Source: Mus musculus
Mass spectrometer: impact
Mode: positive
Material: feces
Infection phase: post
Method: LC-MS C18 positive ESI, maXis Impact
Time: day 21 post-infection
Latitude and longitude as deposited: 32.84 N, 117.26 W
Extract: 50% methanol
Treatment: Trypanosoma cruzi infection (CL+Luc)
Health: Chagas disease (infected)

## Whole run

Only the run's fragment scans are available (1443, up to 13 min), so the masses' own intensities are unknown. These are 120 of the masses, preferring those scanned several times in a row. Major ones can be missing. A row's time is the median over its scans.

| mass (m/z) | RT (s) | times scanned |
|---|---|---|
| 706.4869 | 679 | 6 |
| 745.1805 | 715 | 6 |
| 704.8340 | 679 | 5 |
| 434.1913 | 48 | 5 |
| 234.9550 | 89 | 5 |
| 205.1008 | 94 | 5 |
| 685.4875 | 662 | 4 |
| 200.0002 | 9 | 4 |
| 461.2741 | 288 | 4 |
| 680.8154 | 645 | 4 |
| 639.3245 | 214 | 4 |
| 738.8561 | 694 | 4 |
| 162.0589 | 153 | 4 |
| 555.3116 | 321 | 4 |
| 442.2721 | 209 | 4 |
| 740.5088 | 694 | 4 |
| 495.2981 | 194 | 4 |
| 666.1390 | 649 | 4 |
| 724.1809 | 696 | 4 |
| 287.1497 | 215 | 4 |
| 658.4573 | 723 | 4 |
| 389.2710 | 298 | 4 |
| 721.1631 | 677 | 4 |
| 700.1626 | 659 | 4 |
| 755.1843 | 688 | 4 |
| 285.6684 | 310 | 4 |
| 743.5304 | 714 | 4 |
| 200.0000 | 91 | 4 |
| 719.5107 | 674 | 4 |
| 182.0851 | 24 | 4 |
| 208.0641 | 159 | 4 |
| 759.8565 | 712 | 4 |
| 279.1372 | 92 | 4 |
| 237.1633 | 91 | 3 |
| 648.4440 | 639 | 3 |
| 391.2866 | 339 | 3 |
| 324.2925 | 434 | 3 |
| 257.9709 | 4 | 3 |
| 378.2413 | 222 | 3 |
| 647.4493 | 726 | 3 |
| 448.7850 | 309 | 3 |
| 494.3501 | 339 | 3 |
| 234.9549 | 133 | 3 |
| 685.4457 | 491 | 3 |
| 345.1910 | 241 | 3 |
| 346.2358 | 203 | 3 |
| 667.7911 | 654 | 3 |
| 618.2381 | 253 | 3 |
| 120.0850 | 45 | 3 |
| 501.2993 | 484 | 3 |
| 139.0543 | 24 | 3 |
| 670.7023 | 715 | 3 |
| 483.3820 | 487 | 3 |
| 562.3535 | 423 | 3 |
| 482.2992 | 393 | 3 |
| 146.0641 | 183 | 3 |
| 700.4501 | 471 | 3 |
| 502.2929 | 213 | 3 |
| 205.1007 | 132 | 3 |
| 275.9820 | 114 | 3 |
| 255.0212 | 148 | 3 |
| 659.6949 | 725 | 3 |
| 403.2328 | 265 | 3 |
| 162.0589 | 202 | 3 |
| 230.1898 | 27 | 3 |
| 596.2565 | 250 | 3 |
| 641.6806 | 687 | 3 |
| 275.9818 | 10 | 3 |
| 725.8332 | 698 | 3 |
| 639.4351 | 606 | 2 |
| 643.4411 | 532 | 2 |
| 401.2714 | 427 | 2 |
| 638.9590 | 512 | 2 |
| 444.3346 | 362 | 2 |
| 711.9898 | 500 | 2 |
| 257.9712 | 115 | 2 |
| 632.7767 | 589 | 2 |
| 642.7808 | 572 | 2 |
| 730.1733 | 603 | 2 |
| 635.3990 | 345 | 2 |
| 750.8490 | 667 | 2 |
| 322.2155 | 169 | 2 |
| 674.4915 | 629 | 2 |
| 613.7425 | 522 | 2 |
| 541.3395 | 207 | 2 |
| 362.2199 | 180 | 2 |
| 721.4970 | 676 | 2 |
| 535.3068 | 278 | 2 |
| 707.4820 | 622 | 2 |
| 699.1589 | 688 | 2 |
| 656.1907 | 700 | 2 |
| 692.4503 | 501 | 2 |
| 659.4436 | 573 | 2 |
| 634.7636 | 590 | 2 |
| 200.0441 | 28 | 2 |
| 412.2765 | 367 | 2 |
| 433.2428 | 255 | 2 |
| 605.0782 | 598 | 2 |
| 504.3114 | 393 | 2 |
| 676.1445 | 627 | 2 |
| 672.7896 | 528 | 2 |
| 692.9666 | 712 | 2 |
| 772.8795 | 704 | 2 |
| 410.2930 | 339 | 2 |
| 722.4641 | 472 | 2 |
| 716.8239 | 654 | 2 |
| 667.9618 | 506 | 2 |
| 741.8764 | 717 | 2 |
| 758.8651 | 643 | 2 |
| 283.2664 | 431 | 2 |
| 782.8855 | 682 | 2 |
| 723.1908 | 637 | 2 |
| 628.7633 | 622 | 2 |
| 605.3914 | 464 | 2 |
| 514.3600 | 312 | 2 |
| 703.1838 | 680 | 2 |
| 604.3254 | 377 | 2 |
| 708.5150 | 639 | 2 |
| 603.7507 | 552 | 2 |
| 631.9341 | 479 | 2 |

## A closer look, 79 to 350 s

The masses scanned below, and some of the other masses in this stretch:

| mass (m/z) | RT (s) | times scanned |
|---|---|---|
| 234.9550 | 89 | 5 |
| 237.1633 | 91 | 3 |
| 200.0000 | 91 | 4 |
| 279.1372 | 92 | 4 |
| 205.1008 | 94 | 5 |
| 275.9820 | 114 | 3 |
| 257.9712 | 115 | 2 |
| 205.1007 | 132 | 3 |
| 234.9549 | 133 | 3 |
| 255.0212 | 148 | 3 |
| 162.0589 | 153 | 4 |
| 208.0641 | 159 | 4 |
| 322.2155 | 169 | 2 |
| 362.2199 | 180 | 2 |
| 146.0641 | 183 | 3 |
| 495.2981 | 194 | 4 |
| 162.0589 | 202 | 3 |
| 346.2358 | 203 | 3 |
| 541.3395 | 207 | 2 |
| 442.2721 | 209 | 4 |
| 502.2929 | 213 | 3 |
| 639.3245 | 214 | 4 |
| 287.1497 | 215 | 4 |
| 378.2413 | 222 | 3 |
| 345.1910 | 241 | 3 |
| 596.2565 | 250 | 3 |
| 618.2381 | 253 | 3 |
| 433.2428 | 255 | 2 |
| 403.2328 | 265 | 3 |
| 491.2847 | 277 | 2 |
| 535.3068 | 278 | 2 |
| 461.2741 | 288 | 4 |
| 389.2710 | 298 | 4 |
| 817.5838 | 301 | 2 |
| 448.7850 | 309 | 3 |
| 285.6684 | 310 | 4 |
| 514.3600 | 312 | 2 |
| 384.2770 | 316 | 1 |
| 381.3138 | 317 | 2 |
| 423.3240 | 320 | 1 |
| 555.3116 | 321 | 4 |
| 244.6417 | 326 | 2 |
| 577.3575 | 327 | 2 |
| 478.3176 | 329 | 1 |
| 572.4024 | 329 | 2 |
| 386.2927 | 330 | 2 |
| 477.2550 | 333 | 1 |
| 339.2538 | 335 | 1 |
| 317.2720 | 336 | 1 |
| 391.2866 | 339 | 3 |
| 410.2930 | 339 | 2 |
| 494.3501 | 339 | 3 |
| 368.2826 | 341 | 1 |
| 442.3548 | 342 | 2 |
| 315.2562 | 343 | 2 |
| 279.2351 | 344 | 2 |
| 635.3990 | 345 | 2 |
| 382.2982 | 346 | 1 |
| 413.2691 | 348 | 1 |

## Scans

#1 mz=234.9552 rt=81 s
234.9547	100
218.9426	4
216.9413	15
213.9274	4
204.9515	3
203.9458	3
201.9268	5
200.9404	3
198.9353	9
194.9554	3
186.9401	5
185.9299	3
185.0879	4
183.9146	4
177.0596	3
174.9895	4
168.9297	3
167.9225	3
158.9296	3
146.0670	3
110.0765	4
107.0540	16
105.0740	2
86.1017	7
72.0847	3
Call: Reads as inorganic or metal-containing ion. This scan alone may not settle the call. (p = 0.78)

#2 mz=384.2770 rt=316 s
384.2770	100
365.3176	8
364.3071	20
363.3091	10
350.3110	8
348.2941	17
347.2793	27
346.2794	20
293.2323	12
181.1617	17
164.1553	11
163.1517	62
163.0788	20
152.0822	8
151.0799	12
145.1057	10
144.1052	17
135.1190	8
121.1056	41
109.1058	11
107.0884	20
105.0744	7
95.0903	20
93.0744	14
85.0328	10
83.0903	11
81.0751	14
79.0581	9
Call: Tentative composition C21H38NO5+. Much of the strong signal is not assigned to this ion.

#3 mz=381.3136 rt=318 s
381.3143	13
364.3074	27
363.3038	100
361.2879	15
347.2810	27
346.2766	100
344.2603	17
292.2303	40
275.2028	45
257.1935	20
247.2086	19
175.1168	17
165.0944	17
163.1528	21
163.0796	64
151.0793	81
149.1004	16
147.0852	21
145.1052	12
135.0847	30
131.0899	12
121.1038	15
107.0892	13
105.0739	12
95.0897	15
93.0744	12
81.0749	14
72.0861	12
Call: Tentative composition C22H41N2O3+. This scan alone may not settle the call. Much of the strong signal is not assigned to this ion.

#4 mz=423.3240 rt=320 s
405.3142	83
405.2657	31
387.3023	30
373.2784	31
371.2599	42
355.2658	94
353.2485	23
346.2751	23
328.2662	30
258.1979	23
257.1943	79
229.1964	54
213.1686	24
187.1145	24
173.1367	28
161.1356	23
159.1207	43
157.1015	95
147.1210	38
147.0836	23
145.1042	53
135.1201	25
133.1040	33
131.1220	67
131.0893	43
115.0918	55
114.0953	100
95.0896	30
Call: Ion formula C24H43N2O4+; adduct and structure open. This scan alone may not settle the call. Much of the strong signal is not assigned to this ion.

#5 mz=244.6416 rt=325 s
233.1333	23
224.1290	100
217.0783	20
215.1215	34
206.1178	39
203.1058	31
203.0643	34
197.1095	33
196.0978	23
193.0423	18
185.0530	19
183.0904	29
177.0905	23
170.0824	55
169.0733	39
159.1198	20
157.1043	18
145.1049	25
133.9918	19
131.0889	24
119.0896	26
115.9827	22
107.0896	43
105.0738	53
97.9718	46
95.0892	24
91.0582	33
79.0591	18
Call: No annotation.

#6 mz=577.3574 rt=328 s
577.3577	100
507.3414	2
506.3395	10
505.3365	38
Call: Tentative composition C27H54NaO11+. Another ion of the same compound would help confirm this. (p = 0.56).
Peak formulas, by exact mass: 577.3577 C27H54NaO11+ (precursor); 505.3365 C24H50NaO9+

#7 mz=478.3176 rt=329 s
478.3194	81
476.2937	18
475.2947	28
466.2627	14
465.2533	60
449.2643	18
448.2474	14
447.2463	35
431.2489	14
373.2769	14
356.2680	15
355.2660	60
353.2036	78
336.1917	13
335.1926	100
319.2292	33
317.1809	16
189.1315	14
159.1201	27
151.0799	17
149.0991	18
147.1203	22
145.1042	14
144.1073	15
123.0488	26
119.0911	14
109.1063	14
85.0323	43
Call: Tentative composition C25H45NNaO6+. Another ion of the same compound would help confirm this. Much of the strong signal is not assigned to this ion.

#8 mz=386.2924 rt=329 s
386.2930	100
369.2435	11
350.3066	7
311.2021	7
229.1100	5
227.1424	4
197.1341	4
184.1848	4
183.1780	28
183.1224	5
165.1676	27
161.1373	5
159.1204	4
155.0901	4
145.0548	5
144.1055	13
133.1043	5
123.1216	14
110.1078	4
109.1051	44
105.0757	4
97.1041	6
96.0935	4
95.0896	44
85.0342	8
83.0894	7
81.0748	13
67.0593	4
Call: Ion formula C21H40NO5+; adduct and structure open. This scan alone may not settle the call. Much of the strong signal is not assigned to this ion.

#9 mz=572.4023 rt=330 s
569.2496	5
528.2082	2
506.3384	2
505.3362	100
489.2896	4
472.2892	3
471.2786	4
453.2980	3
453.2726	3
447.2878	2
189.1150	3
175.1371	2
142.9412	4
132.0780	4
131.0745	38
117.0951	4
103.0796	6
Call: Ion formula C27H58NO11+; adduct and structure open. This scan alone may not settle the call.

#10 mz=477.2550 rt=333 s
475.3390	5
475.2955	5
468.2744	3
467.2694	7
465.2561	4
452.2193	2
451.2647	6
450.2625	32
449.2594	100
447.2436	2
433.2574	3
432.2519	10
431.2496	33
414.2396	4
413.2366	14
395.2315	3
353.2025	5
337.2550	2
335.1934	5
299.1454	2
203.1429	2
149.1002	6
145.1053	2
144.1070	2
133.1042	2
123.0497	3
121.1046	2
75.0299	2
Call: Neutral losses: CO to 449.2594, CH2O2 to 431.2496.

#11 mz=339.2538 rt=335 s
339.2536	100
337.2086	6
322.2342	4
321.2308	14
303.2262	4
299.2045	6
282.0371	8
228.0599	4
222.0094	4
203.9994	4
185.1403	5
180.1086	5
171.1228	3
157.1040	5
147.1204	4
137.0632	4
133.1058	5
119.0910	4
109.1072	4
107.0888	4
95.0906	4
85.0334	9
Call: Ion formula C18H36NaO4+; adduct and structure open. Another ion of the same compound would help confirm this.

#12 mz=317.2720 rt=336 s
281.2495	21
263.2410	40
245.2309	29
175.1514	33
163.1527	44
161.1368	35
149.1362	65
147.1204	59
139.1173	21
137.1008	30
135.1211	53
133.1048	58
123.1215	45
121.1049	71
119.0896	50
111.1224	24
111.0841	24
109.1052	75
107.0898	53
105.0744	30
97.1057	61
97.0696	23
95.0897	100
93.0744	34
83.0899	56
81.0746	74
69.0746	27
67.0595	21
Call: Ion C18H37O4+, likely [M+H]+ of C18H36O4; structure open. Much of the strong signal is not assigned to this ion.

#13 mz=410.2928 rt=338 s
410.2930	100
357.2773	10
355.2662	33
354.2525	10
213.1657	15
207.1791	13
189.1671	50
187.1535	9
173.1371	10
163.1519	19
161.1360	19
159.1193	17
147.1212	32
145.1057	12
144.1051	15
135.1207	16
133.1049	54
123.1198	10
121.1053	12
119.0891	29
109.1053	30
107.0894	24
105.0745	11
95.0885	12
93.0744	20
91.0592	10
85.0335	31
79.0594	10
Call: Tentative composition C23H40NO5+. This scan alone may not settle the call. Much of the strong signal is not assigned to this ion.

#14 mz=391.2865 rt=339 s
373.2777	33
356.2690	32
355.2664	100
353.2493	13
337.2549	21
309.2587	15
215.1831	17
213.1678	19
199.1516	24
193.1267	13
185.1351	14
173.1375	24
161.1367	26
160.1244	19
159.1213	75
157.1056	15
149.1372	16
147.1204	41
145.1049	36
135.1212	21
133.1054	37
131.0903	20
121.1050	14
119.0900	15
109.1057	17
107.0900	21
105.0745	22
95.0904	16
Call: Ion formula C24H39O4+; adduct and structure open. This scan alone may not settle the call. Much of the strong signal is not assigned to this ion.

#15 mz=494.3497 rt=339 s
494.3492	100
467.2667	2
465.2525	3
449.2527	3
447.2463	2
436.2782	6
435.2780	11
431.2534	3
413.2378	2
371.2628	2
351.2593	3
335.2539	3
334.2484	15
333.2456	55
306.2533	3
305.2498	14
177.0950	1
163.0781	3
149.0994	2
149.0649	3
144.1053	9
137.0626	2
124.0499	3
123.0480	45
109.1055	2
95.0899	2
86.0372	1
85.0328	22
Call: Tentative composition C28H48NO6+. This scan alone may not settle the call.

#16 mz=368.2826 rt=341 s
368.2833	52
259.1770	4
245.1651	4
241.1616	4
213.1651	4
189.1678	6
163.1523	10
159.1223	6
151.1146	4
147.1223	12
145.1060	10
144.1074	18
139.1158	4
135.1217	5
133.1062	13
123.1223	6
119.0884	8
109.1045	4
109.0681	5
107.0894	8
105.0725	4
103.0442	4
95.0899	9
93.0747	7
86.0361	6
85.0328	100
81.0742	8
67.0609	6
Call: Tentative composition C21H38NO4+. This scan alone may not settle the call. Much of the strong signal is not assigned to this ion.

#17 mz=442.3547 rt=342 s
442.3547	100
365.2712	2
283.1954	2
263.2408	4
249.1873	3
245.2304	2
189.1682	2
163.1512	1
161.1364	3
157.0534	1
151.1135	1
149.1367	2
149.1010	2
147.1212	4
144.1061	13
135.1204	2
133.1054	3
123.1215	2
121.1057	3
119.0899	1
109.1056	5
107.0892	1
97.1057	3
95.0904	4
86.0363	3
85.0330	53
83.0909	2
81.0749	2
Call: Tentative composition C25H48NO5+.

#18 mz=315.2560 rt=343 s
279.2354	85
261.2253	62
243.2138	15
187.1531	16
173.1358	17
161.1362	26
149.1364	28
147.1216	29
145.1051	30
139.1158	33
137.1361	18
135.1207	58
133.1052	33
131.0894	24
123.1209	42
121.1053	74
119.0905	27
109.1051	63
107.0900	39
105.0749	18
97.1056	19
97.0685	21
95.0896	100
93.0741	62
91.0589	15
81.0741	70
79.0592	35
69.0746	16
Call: Ion formula C18H35O4+; adduct and structure open. Another ion of the same compound would help confirm this. Much of the strong signal is not assigned to this ion.

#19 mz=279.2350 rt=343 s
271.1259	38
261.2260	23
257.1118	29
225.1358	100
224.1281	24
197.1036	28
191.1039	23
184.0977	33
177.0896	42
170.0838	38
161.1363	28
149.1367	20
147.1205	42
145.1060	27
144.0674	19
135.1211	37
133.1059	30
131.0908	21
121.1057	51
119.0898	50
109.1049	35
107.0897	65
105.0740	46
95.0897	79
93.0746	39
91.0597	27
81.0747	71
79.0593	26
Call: Tentative composition C18H31O2+. Another ion of the same compound would help confirm this. Much of the strong signal is not assigned to this ion.

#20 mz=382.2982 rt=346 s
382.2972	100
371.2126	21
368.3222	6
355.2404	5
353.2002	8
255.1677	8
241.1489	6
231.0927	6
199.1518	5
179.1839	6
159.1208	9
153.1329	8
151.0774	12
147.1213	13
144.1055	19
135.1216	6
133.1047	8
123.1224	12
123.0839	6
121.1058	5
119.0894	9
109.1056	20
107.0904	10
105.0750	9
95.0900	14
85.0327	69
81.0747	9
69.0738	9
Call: Tentative composition C22H40NO4+. This scan alone may not settle the call. Much of the strong signal is not assigned to this ion.

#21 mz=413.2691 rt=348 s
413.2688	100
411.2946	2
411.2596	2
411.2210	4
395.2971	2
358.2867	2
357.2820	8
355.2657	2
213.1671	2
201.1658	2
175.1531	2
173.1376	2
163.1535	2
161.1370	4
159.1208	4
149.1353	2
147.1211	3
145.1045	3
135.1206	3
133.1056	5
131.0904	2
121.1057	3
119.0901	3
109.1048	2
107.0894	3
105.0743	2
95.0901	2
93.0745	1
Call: Ion C24H38NaO4+, likely [M+Na]+ of C24H38O4; structure open.

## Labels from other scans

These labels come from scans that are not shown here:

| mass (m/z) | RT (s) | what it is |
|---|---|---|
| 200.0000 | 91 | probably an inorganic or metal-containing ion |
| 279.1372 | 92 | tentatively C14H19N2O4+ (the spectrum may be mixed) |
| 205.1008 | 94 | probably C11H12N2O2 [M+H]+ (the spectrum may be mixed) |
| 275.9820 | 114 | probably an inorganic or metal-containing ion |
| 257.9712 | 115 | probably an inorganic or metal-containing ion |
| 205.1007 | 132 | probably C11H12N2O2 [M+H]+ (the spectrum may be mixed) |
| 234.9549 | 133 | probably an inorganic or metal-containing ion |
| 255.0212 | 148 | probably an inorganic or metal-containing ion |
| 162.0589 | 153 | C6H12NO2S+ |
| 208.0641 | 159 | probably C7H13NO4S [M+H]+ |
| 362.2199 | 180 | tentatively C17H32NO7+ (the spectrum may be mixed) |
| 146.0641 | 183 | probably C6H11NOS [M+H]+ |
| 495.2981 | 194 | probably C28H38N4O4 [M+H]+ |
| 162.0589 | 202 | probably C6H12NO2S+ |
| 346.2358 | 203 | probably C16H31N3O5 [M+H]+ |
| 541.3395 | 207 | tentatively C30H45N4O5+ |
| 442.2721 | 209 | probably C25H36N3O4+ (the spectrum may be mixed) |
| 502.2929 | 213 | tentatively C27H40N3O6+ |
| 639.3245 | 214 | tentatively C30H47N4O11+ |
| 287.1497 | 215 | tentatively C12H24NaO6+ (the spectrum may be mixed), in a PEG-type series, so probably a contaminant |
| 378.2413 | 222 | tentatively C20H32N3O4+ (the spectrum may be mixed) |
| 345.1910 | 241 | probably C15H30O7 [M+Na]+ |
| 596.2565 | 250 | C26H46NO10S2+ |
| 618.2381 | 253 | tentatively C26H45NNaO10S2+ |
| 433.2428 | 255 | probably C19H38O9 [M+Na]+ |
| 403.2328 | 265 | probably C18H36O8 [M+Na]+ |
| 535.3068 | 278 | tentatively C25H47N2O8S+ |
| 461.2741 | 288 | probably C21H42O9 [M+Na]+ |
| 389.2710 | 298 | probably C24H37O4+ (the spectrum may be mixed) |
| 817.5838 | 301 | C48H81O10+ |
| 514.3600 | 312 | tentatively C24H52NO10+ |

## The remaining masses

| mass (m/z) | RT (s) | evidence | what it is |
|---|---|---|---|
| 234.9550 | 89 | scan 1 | probably an inorganic or metal-containing ion |
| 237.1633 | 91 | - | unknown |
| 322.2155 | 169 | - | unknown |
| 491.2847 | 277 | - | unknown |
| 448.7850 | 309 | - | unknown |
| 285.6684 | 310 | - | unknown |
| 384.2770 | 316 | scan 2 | tentatively C21H38NO5+ (the spectrum may be mixed) |
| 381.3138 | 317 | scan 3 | tentatively C22H41N2O3+ (the spectrum may be mixed) |
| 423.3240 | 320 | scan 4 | probably C24H43N2O4+ (the spectrum may be mixed) |
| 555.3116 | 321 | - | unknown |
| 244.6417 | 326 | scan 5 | unknown |
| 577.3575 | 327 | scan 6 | tentatively C27H54NaO11+ |
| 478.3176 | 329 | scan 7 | tentatively C25H45NNaO6+ (the spectrum may be mixed) |
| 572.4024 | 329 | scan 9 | probably C27H58NO11+ |
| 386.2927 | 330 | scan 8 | probably C21H40NO5+ (the spectrum may be mixed) |
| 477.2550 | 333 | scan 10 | unknown |
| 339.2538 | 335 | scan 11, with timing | probably [M+Na]+ of the molecule that gives 317.2720 (C18H36O4) |
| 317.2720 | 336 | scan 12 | probably C18H36O4 [M+H]+ (the spectrum may be mixed) |
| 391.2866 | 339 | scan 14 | probably C24H39O4+ (the spectrum may be mixed) |
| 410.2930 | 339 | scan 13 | tentatively C23H40NO5+ (the spectrum may be mixed) |
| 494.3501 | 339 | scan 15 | tentatively C28H48NO6+ |
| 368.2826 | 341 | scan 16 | tentatively C21H38NO4+ (the spectrum may be mixed) |
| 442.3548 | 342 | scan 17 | tentatively C25H48NO5+ |
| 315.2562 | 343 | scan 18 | probably C18H35O4+ (the spectrum may be mixed) |
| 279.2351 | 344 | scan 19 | tentatively C18H31O2+ (the spectrum may be mixed) |
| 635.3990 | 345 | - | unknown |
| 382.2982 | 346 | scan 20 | tentatively C22H40NO4+ (the spectrum may be mixed) |
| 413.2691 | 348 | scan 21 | probably C24H38O4 [M+Na]+ |

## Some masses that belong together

- At 336 s, 2 masses probably come from one molecule, C18H36O4: 317.2720 [M+H]+ and 339.2538 [M+Na]+.